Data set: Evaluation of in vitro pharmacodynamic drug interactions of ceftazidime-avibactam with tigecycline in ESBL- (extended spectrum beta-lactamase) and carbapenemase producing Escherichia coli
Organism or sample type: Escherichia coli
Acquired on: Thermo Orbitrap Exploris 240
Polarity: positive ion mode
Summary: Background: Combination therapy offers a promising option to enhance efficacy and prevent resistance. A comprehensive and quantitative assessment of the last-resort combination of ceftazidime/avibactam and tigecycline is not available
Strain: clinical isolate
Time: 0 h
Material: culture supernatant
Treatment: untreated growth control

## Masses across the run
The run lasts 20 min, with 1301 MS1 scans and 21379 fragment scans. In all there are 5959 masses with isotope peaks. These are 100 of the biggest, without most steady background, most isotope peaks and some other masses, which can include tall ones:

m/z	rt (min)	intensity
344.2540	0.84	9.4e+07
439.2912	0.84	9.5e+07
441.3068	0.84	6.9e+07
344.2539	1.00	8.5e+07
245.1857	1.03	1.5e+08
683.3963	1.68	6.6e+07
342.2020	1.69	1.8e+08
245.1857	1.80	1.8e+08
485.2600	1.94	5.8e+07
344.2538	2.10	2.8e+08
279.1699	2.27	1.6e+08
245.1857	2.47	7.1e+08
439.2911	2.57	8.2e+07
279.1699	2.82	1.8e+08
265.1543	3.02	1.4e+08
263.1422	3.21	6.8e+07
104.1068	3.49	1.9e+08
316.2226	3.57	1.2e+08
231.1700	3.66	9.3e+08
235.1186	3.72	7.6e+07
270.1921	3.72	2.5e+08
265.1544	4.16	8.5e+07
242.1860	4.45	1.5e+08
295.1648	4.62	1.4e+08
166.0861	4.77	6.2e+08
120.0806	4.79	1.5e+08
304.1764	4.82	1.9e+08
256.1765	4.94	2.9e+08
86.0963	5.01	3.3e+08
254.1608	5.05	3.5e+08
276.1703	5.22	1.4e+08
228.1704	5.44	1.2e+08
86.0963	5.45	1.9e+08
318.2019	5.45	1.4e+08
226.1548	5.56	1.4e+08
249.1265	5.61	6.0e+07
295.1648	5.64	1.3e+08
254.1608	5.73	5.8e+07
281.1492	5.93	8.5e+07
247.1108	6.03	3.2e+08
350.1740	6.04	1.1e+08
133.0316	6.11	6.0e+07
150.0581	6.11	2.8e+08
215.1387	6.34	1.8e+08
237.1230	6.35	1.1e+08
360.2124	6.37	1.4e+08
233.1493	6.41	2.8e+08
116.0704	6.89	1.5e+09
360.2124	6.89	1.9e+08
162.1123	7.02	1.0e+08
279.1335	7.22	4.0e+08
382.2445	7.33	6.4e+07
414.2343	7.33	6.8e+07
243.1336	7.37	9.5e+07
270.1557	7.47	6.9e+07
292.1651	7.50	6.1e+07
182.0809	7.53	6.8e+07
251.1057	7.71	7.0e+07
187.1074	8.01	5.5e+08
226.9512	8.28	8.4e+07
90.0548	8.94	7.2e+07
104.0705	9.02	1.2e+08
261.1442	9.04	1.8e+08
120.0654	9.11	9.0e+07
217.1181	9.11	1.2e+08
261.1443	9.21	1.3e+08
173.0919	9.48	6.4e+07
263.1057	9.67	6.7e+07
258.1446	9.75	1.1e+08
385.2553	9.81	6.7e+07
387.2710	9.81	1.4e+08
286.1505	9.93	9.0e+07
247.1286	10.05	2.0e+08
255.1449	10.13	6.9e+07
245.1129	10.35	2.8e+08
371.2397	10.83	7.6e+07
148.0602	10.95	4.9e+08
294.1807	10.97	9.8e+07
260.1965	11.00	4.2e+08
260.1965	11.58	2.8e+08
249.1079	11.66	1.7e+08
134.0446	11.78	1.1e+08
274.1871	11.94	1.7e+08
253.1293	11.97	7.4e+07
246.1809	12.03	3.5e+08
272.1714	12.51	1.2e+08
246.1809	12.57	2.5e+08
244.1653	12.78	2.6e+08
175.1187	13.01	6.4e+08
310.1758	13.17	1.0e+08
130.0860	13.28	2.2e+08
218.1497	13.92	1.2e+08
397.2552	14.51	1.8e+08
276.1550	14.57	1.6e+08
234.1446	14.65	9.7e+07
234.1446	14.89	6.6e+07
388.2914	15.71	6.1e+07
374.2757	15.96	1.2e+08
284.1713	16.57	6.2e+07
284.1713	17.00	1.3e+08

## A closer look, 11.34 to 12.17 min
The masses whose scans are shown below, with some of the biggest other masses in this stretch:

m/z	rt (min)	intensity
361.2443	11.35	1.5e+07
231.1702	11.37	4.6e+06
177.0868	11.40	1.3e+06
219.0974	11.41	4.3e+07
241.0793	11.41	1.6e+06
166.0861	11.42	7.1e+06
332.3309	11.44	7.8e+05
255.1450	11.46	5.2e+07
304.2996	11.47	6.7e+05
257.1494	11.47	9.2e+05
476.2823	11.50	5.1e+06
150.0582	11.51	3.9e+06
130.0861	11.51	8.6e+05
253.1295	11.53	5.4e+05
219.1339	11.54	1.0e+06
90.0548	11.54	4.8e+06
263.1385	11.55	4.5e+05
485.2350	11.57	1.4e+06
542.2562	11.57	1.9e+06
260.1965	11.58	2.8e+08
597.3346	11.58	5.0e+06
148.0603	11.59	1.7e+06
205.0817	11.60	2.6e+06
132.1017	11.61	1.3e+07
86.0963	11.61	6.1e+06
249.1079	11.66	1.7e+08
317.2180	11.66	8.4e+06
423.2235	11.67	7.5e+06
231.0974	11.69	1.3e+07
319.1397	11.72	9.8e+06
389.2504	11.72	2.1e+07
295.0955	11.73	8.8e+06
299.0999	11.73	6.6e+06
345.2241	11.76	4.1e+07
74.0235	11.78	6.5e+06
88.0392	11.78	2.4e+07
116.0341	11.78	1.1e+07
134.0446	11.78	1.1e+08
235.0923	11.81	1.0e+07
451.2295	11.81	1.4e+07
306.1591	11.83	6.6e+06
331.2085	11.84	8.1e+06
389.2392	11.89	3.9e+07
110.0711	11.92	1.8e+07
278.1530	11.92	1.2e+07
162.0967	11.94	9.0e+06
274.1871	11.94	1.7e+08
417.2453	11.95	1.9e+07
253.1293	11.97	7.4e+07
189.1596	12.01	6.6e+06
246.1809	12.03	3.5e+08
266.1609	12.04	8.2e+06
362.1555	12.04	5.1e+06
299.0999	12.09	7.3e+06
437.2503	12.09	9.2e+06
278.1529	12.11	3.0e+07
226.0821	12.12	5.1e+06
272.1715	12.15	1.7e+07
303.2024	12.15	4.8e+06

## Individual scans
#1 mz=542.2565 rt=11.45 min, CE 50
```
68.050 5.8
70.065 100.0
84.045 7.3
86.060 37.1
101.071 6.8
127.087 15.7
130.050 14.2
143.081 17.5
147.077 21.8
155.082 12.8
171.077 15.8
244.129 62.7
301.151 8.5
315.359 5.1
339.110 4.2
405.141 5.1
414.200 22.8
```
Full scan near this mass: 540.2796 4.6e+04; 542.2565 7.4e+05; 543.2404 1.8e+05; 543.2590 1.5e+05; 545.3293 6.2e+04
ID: Ion C22H36N7O9+, likely [M+H]+ of C22H35N7O9; structure open. Estimated probability 0.99. Class: Polypeptides.
Annotated peaks:
301.151 C12H21N4O5+
244.129 C10H18N3O4+
171.077 C7H11N2O3+
155.082 C7H11N2O2+
147.077 C5H11N2O3+
143.081 C6H11N2O2+
130.050 C5H8NO3+
127.087 C6H11N2O+
101.071 C4H9N2O+
86.060 C4H8NO+
84.045 C4H6NO+
70.065 C4H8N+
68.050 C4H6N+

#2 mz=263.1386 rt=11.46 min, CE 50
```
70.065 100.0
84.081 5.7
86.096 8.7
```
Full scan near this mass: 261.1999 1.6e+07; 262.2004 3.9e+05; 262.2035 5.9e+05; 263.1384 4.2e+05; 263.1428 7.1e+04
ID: Ion C14H19N2O3+, likely [M+H]+ of C14H18N2O3; structure open. Estimated probability 0.97.
Annotated peaks:
86.096 C5H12N+
84.081 C5H10N+
70.065 C4H8N+
Ranked candidates for C14H18N2O3 [M+H]+:
Prolylyphenylalanine, O=C(O)C(Cc1ccccc1)NC(=O)C1CCCN1 0.16
other 0.84

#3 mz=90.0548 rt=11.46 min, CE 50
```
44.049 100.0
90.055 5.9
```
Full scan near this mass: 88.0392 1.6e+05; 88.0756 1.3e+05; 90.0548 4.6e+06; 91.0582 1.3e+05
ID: Ion C3H8NO2+, likely [M+H]+ of C3H7NO2; structure open. Estimated probability 0.99. Class: Carboxylic acids and derivatives.
Annotated peaks:
90.055 C3H8NO2+ precursor
44.049 C2H6N+ (loss of CH2O2)
Ranked candidates for C3H7NO2 [M+H]+:
Alanine, CC(N)C(=O)O 0.26
Sarcosine, CNCC(=O)O 0.13
other 0.61

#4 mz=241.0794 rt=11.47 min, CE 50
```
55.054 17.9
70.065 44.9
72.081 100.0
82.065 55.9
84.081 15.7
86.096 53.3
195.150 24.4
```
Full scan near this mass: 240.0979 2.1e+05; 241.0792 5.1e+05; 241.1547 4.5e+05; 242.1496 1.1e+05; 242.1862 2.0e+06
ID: Composition C8H14N2NaO5+; not identified further. Estimated probability 0.91. Class: Carboxylic acids and derivatives.
Annotated peaks:
86.096 C5H12N+
84.081 C5H10N+
82.065 C5H8N+
72.081 C4H10N+
70.065 C4H8N+
55.054 C4H7+
Ranked candidates for C8H14N2O5 [M+Na]+:
Alanine glutamate, CC(N)C(=O)NC(CCC(=O)O)C(=O)O 0.24
other 0.76

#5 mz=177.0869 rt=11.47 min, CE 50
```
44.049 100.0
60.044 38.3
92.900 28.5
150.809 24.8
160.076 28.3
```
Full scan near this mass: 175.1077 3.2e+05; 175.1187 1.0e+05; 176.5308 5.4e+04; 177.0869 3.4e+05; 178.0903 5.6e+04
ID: Composition C6H13N2O4+; not identified further. Estimated probability 0.92. Class: Carboxylic acids and derivatives.
Annotated peaks:
60.044 C2H6NO+
44.049 C2H6N+
Ranked candidates for C6H12N2O4 [M+H]+:
H-ser-ala-oh, CC(NC(=O)C(N)CO)C(=O)O 0.15
other 0.85

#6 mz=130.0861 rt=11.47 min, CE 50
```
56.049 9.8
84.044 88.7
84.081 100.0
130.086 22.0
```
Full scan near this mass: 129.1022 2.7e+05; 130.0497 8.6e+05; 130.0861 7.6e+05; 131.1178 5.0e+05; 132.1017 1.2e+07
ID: Composition C6H12NO2+; not identified further. Estimated probability 1.00. Class: Carboxylic acids and derivatives. Possibly formed in the source.
Annotated peaks:
130.086 C6H12NO2+ precursor
84.081 C5H10N+ (loss of CH2O2)
84.044 C4H6NO+ (loss of C2H6O)
56.049 C3H6N+ (loss of C3H6O2)

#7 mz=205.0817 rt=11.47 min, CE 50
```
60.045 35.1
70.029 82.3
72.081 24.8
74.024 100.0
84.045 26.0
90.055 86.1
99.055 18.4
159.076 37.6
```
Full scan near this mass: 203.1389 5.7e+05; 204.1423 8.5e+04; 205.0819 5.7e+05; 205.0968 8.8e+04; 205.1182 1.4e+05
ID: Ion C7H13N2O5+, likely [M+H]+ of C7H12N2O5; structure open. Estimated probability 0.98.
Annotated peaks:
159.076 C6H11N2O3+ (loss of CH2O2)
99.055 C4H7N2O+
90.055 C3H8NO2+
84.045 C4H6NO+
74.024 C2H4NO2+
72.081 C4H10N+
70.029 C3H4NO+
60.045 C2H6NO+
Ranked candidates for C7H12N2O5 [M+H]+:
beta-aspartyl-alanine, CC(NC(=O)CC(N)C(=O)O)C(=O)O 0.38
aspartylalanine, CC(NC(=O)C(N)CC(=O)O)C(=O)O 0.14
Ala-asp, CC(N)C(=O)NC(CC(=O)O)C(=O)O 0.03
other 0.45

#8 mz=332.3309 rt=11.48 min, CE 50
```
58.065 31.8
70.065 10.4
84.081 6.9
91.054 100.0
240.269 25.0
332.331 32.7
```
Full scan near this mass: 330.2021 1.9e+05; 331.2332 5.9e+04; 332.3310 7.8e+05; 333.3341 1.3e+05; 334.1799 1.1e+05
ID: Composition C23H42N+; not identified further. Estimated probability 1.00. Class: Benzene and substituted derivatives.
Annotated peaks:
332.331 C23H42N+ precursor
240.269 C16H34N+ (loss of C7H8)
91.054 C7H7+
84.081 C5H10N+
70.065 C4H8N+
58.065 C3H8N+

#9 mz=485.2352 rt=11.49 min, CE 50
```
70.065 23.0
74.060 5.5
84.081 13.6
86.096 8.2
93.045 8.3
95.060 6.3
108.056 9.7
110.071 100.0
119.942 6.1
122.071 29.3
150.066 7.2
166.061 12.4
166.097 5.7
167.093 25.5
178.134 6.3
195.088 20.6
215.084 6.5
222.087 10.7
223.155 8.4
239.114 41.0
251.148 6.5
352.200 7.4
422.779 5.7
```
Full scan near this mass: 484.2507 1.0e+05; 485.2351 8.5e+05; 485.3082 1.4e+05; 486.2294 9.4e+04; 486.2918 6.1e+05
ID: Ion C20H33N6O8+, likely [M+H]+ of C20H32N6O8; structure open. Estimated probability 0.98. Class: Polypeptides.
Annotated peaks:
251.148 C11H23O6+
239.114 C10H15N4O3+
223.155 C11H19N4O+
222.087 C10H12N3O3+
195.088 C8H11N4O2+
178.134 C10H16N3+
167.093 C7H11N4O+
166.097 C8H12N3O+
166.061 C7H8N3O2+
150.066 C7H8N3O+
122.071 C6H8N3+
110.071 C5H8N3+
108.056 C5H6N3+
95.060 C5H7N2+
93.045 C5H5N2+
86.096 C5H12N+
84.081 C5H10N+
74.060 C3H8NO+
70.065 C4H8N+

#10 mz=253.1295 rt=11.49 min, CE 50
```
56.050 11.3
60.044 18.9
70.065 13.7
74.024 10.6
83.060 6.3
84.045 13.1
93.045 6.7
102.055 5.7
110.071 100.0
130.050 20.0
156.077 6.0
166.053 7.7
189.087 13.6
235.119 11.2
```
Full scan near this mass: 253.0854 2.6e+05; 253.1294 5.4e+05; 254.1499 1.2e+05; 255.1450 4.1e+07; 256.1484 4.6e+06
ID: Ion C11H17N4O3+, likely [M+H]+ of C11H16N4O3; structure open. Estimated probability 0.99. Class: Carboxylic acids and derivatives.
Annotated peaks:
235.119 C11H15N4O2+ (loss of H2O)
156.077 C6H10N3O2+ (loss of C5H7NO)
130.050 C5H8NO3+
110.071 C5H8N3+
102.055 C4H8NO2+
93.045 C5H5N2+
84.045 C4H6NO+
83.060 C4H7N2+
74.024 C2H4NO2+
70.065 C4H8N+
60.044 C2H6NO+
56.050 C3H6N+
Ranked candidates for C11H16N4O3 [M+H]+:
Histidylproline, NC(Cc1c[nH]cn1)C(=O)N1CCCC1C(=O)O 0.21
other 0.79

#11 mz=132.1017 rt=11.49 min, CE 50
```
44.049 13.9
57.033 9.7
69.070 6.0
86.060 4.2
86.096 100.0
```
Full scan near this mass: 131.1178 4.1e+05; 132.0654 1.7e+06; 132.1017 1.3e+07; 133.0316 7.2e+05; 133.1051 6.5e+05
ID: Tentative: Leucine (C6H13NO2, [M+H]+), CC(C)CC(N)C(=O)O, or a close isomer. Alternative with the same formula: Norleucine (CCCCC(N)C(=O)O). (Carboxylic acids and derivatives).
Annotated peaks:
86.096 C5H12N+ (loss of CH2O2)
69.070 C5H9+ (loss of CH5NO2)
44.049 C2H6N+ (loss of C4H8O2)

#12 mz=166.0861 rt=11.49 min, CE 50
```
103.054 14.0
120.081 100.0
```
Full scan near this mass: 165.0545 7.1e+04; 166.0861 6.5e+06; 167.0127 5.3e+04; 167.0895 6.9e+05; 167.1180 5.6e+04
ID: [M+H]+, C9H11NO2, NC(Cc1ccccc1)C(=O)O, Phenylalanine [level 2]. (Organic acids and derivatives / Carboxylic acids and derivatives).
Annotated peaks:
120.081 C8H10N+ (loss of CH2O2)
103.054 C8H7+ (loss of CH5NO2)

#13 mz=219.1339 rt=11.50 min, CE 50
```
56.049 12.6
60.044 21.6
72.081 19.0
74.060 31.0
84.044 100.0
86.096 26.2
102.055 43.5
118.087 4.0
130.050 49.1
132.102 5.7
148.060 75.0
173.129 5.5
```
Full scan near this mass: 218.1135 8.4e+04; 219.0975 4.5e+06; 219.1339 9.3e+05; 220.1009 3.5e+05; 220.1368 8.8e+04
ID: Ion C9H19N2O4+, likely [M+H]+ of C9H18N2O4; structure open. Estimated probability 0.98. Class: Carboxylic acids and derivatives.
Annotated peaks:
173.129 C8H17N2O2+ (loss of CH2O2)
148.060 C5H10NO4+ (loss of C4H9N)
132.102 C6H14NO2+ (loss of C3H5NO2)
130.050 C5H8NO3+ (loss of C4H11NO)
118.087 C5H12NO2+
102.055 C4H8NO2+
86.096 C5H12N+
84.044 C4H6NO+
74.060 C3H8NO+
72.081 C4H10N+
60.044 C2H6NO+
56.049 C3H6N+

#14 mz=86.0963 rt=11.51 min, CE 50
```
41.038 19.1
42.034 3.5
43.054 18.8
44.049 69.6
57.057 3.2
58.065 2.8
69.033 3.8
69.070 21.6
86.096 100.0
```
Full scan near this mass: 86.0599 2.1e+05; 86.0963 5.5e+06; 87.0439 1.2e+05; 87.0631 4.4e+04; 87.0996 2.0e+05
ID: Composition C5H12N+; not identified further. Possibly formed in the source. Estimated probability 1.00.
Annotated peaks:
86.096 C5H12N+ precursor
69.070 C5H9+ (loss of NH3)
58.065 C3H8N+ (loss of C2H4)
44.049 C2H6N+ (loss of C3H6)
43.054 C3H7+ (loss of C2H5N)
42.034 C2H4N+ (loss of C3H8)
41.038 C3H5+ (loss of C2H7N)

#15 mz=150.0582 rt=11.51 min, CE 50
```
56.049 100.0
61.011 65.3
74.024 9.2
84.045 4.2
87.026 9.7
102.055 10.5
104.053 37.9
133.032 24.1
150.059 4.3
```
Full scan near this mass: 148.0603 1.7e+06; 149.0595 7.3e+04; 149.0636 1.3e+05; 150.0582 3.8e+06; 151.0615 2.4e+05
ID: Methionine, C5H11NO2S, [M+H]+, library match (level 2). SMILES CSCCC(N)C(=O)O. Belongs to Carboxylic acids and derivatives.
Annotated peaks:
150.059 C5H12NO2S+ precursor
133.032 C5H9O2S+ (loss of NH3)
104.053 C4H10NS+ (loss of CH2O2)
102.055 C4H8NO2+ (loss of CH4S)
87.026 C4H7S+ (loss of CH5NO2)
84.045 C4H6NO+
74.024 C2H4NO2+ (loss of C3H8S)
61.011 C2H5S+ (loss of C3H7NO2)
56.049 C3H6N+ (loss of C2H6O2S)

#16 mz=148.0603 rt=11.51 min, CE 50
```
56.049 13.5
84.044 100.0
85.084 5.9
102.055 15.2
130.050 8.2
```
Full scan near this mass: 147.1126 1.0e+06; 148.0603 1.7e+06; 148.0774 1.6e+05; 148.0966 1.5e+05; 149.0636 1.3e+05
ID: Putatively glutamic acid (C5H9NO4, [M+H]+): NC(CCC(=O)O)C(=O)O No standard was run, so an isomer is possible. Compound class: Carboxylic acids and derivatives.
Annotated peaks:
130.050 C5H8NO3+ (loss of H2O)
102.055 C4H8NO2+ (loss of CH2O2)
84.044 C4H6NO+ (loss of CH2O2 + H2O)
56.049 C3H6N+ (loss of C2H4O4)

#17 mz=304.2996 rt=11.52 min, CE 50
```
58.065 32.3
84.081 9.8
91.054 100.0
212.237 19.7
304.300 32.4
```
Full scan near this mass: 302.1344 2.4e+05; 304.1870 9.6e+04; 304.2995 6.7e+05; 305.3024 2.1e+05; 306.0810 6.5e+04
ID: Composition C21H38N+; not identified further. Estimated probability 1.00. Class: Benzene and substituted derivatives.
Annotated peaks:
304.300 C21H38N+ precursor
212.237 C14H30N+ (loss of C7H8)
91.054 C7H7+
84.081 C5H10N+
58.065 C3H8N+

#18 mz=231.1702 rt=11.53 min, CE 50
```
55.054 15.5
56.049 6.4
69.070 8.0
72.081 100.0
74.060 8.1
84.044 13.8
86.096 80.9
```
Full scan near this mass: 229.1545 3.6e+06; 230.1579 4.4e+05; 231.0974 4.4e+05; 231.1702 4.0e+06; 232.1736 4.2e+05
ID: Ion C11H23N2O3+, likely [M+H]+ of C11H22N2O3; structure open. Estimated probability 1.00. Class: Carboxylic acids and derivatives.
Annotated peaks:
86.096 C5H12N+
84.044 C4H6NO+
74.060 C3H8NO+
72.081 C4H10N+
69.070 C5H9+
56.049 C3H6N+
55.054 C4H7+

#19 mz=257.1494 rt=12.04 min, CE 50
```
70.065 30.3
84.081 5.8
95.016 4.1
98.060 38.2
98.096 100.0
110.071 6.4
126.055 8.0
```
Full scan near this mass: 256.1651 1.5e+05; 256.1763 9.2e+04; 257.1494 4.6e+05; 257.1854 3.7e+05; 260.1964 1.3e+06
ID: Ion C12H21N2O4+, likely [M+H]+ of C12H20N2O4; structure open. Estimated probability 0.76. Class: Carboxylic acids and derivatives.
Annotated peaks:
126.055 C6H8NO2+
98.096 C6H12N+
98.060 C5H8NO+
84.081 C5H10N+
70.065 C4H8N+
Ranked candidates for C12H20N2O4 [M+H]+:
CCC(C)C(NC(=O)C1CCCN1C=O)C(=O)O (in silico) 0.08
CC(C)CC(NC(=O)C1CCCN1C=O)C(=O)O (in silico) 0.07
other 0.85

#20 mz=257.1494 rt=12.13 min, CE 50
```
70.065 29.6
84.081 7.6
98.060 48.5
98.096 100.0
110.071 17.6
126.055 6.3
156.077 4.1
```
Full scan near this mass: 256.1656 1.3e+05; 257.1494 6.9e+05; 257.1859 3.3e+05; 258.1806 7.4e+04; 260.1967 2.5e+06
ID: Ion C12H21N2O4+, likely [M+H]+ of C12H20N2O4; structure open. Estimated probability 0.75. Class: Carboxylic acids and derivatives.
Annotated peaks:
126.055 C6H8NO2+
98.096 C6H12N+
98.060 C5H8NO+
84.081 C5H10N+
70.065 C4H8N+
Ranked candidates for C12H20N2O4 [M+H]+:
CCC(C)C(NC(=O)CN1CCCC1=O)C(=O)O 0.10
CC(C)CC(NC(=O)C1CCCN1C=O)C(=O)O (in silico) 0.06
CCC(C)C(NC(=O)C1CCCN1C=O)C(=O)O (in silico) 0.05
CC(C)CC(NC(=O)CN1CCCC1=O)C(=O)O 0.03
other 0.76

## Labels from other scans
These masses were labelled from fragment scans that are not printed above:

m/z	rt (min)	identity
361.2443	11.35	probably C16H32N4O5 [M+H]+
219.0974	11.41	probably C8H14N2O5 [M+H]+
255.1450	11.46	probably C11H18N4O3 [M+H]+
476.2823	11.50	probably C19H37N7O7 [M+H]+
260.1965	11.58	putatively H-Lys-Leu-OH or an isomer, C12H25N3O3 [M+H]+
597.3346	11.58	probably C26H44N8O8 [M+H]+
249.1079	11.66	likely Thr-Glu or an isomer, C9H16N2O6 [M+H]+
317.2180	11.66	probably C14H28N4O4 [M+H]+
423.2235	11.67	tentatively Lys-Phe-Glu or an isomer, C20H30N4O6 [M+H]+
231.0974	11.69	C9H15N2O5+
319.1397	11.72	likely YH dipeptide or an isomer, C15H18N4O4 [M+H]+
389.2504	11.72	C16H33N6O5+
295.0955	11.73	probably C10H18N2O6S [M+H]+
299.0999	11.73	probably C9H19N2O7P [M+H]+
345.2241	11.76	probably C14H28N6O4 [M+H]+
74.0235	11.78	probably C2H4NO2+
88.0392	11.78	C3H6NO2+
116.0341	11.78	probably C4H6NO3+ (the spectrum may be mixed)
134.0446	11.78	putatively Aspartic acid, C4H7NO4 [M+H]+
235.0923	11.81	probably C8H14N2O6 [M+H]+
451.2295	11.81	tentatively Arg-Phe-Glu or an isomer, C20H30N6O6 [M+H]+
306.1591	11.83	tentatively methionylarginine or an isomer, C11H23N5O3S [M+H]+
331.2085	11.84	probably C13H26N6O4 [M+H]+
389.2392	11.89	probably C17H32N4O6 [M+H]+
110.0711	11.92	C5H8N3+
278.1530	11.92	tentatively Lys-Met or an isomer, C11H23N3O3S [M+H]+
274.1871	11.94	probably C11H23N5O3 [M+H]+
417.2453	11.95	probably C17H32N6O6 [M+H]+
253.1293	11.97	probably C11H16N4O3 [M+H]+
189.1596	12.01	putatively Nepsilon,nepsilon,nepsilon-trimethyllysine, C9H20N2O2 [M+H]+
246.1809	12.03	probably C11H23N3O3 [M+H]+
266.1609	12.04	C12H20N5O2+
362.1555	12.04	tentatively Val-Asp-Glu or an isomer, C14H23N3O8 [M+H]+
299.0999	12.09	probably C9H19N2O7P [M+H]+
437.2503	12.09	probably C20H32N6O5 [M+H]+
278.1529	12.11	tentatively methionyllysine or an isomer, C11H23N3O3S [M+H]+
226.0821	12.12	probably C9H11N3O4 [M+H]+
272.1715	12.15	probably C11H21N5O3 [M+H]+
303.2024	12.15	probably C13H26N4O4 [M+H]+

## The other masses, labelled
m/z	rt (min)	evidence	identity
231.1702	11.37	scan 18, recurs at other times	probably C11H22N2O3 [M+H]+ (perhaps background, or a peak's tail)
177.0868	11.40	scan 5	C6H13N2O4+
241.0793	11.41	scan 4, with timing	probably [M+Na]+ of the molecule that gives 219.0974 (C8H14N2O5)
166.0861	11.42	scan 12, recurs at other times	putatively Phenylalanine, C9H11NO2 [M+H]+ (perhaps background, or a peak's tail)
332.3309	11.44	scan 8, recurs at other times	C23H42N+ (perhaps background, or a peak's tail)
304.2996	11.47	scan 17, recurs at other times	C21H38N+ (perhaps background, or a peak's tail)
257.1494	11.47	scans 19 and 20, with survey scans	probably an isotope peak of 255.1450, and not the ion that its scan alone suggests
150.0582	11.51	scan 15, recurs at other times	putatively Methionine, C5H11NO2S [M+H]+ (perhaps background, or a peak's tail)
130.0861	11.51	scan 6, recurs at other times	C6H12NO2+ (perhaps background, or a peak's tail)
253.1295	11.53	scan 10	probably C11H16N4O3 [M+H]+
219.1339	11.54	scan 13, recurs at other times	probably C9H18N2O4 [M+H]+ (perhaps background, or a peak's tail)
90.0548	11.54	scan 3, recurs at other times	probably C3H7NO2 [M+H]+ (perhaps background, or a peak's tail)
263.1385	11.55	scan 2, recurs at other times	probably C14H18N2O3 [M+H]+ (perhaps background, or a peak's tail)
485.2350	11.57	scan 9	probably C20H32N6O8 [M+H]+
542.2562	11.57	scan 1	probably C22H35N7O9 [M+H]+
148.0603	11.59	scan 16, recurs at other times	putatively glutamic acid, C5H9NO4 [M+H]+ (perhaps background, or a peak's tail)
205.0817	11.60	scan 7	probably C7H12N2O5 [M+H]+
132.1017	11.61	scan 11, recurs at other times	tentatively Leucine or an isomer, C6H13NO2 [M+H]+ (perhaps background, or a peak's tail)
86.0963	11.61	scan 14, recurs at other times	C5H12N+ (perhaps background, or a peak's tail)
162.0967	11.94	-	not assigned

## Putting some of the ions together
- At 11.41 min, 2 masses probably come from one molecule, C8H14N2O5: 219.0974 [M+H]+ and 241.0793 [M+Na]+.